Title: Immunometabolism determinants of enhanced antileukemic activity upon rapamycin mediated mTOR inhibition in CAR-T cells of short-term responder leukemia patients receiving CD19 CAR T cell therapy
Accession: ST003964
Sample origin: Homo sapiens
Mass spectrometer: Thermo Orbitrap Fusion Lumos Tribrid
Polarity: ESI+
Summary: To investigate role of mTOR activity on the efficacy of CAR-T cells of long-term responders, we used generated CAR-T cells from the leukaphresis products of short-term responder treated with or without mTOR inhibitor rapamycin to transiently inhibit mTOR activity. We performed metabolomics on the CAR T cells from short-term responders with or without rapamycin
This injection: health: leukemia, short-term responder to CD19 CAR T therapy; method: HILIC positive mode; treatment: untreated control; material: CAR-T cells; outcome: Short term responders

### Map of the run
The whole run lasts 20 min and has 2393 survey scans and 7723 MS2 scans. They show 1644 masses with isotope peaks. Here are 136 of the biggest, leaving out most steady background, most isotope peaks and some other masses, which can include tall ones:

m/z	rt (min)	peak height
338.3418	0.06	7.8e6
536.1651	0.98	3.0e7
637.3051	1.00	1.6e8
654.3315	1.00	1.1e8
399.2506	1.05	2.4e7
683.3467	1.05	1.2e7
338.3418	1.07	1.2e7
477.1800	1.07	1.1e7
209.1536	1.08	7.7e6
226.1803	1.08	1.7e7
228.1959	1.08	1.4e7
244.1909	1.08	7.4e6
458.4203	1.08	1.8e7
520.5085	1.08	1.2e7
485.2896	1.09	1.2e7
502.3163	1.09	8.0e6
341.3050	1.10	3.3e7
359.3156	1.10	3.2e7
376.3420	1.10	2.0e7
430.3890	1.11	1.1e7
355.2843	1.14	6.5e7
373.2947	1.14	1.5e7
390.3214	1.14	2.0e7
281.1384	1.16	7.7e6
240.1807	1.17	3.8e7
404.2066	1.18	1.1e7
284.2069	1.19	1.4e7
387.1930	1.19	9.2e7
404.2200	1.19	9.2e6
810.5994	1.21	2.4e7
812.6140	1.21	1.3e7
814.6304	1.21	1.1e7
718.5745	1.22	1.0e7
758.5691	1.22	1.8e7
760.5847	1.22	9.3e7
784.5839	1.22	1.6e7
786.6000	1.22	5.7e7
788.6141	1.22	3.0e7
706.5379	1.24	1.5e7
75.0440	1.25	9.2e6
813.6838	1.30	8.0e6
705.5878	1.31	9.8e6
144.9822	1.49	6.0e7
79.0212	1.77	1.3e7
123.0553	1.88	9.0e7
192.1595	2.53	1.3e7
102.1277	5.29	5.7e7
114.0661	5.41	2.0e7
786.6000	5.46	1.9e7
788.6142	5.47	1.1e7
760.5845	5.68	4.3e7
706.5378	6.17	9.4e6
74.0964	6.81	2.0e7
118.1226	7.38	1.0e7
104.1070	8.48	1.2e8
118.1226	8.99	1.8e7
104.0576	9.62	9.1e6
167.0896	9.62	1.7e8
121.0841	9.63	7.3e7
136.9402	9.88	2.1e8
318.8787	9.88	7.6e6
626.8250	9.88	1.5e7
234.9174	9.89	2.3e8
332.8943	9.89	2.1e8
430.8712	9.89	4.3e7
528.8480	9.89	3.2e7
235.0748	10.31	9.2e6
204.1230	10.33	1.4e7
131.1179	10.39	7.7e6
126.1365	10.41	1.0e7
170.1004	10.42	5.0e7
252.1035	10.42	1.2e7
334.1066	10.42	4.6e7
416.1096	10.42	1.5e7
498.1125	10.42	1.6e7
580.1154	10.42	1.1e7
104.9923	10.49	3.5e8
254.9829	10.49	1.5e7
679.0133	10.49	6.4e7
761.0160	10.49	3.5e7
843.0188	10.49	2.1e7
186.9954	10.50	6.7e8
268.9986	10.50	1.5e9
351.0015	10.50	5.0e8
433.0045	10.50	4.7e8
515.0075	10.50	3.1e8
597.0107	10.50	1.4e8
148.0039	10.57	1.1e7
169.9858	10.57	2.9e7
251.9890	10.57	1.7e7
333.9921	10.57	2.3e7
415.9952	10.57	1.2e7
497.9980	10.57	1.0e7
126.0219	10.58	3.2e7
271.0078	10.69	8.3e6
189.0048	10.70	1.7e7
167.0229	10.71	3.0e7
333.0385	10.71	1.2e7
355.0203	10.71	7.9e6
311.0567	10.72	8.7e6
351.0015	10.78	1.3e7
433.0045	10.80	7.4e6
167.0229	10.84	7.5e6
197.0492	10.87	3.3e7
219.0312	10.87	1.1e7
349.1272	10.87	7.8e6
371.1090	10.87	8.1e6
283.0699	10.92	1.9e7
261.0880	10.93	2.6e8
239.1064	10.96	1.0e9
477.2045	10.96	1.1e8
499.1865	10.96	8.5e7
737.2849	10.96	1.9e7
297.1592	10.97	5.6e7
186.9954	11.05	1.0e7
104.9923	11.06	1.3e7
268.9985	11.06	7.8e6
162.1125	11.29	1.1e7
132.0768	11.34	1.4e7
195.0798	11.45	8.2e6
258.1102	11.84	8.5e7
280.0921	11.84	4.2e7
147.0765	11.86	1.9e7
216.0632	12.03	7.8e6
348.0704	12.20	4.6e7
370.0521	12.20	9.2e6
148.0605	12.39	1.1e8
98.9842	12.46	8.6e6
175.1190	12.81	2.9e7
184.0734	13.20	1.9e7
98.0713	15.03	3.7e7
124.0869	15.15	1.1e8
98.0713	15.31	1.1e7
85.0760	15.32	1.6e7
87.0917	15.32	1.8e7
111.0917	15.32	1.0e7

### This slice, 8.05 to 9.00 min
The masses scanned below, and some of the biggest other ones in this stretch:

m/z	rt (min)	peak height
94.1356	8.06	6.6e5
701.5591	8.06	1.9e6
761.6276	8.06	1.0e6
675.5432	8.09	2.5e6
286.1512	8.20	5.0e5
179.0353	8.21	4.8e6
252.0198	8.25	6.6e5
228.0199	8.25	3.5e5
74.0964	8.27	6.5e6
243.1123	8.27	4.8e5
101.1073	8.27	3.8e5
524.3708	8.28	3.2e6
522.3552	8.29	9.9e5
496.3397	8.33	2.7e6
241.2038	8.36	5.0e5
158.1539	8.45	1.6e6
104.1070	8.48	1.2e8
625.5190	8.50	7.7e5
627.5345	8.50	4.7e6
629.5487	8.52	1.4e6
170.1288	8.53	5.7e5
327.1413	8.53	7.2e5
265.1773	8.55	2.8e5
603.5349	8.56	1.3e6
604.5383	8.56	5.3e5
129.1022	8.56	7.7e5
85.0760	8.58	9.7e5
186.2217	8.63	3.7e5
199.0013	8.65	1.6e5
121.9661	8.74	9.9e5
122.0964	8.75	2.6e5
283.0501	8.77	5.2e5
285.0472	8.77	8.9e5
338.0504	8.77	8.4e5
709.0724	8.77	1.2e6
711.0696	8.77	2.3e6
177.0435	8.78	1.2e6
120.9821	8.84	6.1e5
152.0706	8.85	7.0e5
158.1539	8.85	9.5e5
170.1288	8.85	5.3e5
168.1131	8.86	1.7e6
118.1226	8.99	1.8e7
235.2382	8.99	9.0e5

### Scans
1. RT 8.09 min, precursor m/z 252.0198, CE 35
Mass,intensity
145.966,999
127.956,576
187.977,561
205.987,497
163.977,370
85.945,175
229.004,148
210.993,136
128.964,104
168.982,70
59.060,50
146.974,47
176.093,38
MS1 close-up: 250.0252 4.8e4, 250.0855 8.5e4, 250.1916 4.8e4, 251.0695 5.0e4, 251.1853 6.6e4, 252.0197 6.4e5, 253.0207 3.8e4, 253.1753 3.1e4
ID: Likely inorganic or metal-containing ion. (p = 0.80)

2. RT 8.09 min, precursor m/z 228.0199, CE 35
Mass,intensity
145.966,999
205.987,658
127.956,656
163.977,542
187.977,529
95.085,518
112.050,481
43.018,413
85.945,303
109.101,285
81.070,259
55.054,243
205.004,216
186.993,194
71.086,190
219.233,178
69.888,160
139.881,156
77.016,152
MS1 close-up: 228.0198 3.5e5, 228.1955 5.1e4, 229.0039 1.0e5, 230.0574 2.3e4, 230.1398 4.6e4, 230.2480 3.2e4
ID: Likely inorganic or metal-containing ion. This scan alone may not settle the call. (p = 0.78)

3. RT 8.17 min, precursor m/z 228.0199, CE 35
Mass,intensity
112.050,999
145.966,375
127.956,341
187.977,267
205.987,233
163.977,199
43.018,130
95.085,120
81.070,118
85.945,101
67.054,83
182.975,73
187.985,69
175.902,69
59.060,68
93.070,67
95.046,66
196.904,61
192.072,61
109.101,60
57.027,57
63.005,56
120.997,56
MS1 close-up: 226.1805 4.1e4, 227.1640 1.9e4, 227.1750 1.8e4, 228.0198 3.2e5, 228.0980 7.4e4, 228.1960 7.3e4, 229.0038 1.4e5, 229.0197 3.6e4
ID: Likely inorganic or metal-containing ion. This scan alone may not settle the call. (p = 0.78)

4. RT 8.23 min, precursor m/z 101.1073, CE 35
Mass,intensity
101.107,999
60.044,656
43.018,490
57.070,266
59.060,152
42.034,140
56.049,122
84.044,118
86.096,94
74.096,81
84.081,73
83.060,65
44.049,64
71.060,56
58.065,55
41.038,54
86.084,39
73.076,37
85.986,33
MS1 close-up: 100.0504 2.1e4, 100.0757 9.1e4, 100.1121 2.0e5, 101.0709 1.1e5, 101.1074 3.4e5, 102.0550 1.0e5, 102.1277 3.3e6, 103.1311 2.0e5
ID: C5H13N2+; most likely C5H12N2 as [M+H]+. No structure assigned.

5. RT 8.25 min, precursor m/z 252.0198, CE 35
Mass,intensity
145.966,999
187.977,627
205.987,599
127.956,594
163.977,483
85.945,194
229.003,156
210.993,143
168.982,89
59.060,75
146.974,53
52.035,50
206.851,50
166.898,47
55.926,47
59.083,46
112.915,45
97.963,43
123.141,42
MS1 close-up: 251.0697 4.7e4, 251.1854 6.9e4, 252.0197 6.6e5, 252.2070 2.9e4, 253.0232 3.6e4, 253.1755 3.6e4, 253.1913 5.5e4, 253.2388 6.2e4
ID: Likely inorganic or metal-containing ion. (p = 0.80)

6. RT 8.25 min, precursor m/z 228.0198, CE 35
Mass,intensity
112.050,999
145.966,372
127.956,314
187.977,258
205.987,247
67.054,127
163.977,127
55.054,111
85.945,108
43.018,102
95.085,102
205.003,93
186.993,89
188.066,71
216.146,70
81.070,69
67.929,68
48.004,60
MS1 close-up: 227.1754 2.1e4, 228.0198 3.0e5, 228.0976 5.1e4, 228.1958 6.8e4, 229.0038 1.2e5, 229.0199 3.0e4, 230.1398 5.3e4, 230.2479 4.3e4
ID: Likely inorganic or metal-containing ion. This scan alone may not settle the call. (p = 0.78)

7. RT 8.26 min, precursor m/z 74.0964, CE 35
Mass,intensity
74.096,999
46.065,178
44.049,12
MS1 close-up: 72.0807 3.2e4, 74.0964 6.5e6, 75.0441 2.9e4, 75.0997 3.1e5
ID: Composition C4H12N+; not identified further. (p = 1.00). Class: Organonitrogen compounds. May be an in-source fragment.
Peaks: m/z 44.049 C2H6N+ (loss of C2H6); m/z 46.065 C2H8N+ (loss of C2H4); m/z 74.096 C4H12N+ (precursor)

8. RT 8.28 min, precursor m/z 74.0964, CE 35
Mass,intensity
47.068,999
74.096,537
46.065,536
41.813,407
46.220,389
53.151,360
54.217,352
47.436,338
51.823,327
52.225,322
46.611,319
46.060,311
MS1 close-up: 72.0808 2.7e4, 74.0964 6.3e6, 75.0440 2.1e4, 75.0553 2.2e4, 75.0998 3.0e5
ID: Composition C4H12N+; not identified further. May be an in-source fragment. Some main peaks are unassigned, so the spectrum may be mixed.

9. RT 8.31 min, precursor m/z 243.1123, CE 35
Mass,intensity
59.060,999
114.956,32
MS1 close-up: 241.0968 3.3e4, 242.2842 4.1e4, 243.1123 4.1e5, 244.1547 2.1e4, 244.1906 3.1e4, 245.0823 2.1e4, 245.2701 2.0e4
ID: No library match. Candidate ion formulas, none certain: C14H15N2O2+ 0.23. Fragments with one fitting formula: 59.060 C2H7N2+.

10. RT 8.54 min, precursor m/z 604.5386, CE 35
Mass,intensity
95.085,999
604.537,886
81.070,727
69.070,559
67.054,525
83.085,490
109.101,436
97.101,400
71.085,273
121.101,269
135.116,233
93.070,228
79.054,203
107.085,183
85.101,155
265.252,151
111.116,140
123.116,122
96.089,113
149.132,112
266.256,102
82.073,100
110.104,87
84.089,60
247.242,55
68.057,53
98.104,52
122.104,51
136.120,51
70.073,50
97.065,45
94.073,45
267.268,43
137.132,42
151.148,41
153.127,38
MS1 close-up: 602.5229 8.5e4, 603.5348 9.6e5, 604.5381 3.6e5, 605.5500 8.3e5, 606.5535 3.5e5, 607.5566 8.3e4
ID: Ion formula probably C39H71O4+.

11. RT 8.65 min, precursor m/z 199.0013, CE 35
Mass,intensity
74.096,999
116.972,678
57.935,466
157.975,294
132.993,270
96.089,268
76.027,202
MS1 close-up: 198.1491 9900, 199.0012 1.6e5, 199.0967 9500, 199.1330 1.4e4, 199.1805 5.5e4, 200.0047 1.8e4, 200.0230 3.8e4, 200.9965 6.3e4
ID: Likely inorganic or metal-containing ion. (p = 0.80)

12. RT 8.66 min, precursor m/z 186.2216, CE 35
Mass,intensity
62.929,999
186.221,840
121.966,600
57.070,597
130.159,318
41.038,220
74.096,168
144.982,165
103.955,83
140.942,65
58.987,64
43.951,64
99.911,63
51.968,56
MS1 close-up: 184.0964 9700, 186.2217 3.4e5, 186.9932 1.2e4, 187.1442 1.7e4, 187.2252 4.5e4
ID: Composition C12H28N+; not identified further.

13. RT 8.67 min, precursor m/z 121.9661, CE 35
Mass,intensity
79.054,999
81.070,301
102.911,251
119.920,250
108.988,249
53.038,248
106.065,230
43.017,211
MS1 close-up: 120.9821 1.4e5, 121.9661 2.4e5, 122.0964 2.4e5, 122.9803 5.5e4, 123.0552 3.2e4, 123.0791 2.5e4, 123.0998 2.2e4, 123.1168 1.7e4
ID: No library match. No formula scored well. The spectrum may be mixed.

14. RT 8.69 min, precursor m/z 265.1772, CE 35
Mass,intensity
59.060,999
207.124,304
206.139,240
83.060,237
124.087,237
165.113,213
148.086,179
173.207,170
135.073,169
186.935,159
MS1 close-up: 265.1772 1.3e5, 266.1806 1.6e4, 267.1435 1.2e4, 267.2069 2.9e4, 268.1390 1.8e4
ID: Ion formula probably C12H21N6O+. Another ion of the same compound would help confirm this. (p = 0.72).
Peaks: m/z 59.060 C2H7N2+; m/z 83.060 C4H7N2+; m/z 124.087 C6H10N3+; m/z 148.086 C8H10N3+; m/z 165.113 C8H13N4+; m/z 206.139 C10H16N5+ (loss of C2H5NO); m/z 207.124 C10H15N4O+ (loss of C2H6N2)

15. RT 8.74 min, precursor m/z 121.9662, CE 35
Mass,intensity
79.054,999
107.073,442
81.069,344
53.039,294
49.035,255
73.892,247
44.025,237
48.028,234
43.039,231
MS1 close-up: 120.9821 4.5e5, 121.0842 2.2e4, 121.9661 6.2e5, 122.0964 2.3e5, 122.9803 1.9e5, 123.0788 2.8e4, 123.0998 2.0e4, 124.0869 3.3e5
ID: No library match. No formula scored well.

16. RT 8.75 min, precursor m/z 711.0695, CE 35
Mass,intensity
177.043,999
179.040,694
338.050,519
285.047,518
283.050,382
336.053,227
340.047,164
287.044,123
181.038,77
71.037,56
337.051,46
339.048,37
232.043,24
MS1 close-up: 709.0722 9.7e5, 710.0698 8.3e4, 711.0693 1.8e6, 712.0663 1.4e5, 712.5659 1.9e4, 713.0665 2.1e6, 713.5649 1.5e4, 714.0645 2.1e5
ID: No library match. No formula scored well.

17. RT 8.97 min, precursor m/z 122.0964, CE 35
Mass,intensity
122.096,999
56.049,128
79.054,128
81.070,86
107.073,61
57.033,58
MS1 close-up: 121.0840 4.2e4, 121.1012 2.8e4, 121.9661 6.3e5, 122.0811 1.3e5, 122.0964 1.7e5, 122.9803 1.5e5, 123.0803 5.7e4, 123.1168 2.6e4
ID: Composition C8H12N+; not identified further. (p = 1.00).
Peaks: m/z 56.049 C3H6N+ (loss of C5H6); m/z 79.054 C6H7+ (loss of C2H5N); m/z 81.070 C6H9+ (loss of C2H3N); m/z 107.073 C7H9N+•; m/z 122.096 C8H12N+ (precursor)

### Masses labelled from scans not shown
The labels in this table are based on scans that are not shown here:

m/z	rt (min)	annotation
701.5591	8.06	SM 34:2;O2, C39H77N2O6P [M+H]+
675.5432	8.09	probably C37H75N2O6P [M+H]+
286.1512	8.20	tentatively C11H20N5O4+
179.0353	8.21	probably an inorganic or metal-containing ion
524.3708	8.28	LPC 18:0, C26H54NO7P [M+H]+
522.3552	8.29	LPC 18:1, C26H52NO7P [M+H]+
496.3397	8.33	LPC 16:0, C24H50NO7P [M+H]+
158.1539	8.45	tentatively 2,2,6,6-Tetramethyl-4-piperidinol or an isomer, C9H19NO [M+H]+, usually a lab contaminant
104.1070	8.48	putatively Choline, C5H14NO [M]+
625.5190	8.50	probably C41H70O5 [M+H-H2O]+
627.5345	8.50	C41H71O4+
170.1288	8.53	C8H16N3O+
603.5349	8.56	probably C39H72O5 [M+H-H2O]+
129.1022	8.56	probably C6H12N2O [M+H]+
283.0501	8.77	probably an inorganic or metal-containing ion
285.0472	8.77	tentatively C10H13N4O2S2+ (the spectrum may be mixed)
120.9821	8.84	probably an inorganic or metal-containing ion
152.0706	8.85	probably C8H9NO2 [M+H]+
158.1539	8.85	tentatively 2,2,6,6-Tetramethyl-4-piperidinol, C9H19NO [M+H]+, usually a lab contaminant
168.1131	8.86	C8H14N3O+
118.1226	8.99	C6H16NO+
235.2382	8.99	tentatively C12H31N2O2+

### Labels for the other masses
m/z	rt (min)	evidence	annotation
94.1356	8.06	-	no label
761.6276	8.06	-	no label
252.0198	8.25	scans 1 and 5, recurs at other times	probably an inorganic or metal-containing ion (perhaps background, or a peak's tail)
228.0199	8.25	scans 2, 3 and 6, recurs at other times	probably an inorganic or metal-containing ion (perhaps background, or a peak's tail)
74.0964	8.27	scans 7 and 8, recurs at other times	C4H12N+ (perhaps background, or a peak's tail)
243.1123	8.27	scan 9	no label
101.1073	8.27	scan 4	probably C5H12N2 [M+H]+
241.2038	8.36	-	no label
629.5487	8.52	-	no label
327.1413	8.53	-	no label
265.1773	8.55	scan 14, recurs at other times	tentatively C12H21N6O+ (perhaps background, or a peak's tail)
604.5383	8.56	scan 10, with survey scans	probably an isotope peak of 603.5349
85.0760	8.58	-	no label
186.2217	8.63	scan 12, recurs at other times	probably C12H28N+ (perhaps background, or a peak's tail)
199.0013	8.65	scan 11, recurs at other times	probably an inorganic or metal-containing ion (perhaps background, or a peak's tail)
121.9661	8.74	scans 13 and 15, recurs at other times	no label (perhaps background, or a peak's tail)
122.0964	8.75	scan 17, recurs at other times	C8H12N+ (perhaps background, or a peak's tail)
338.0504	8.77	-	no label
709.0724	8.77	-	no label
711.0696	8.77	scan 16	no label
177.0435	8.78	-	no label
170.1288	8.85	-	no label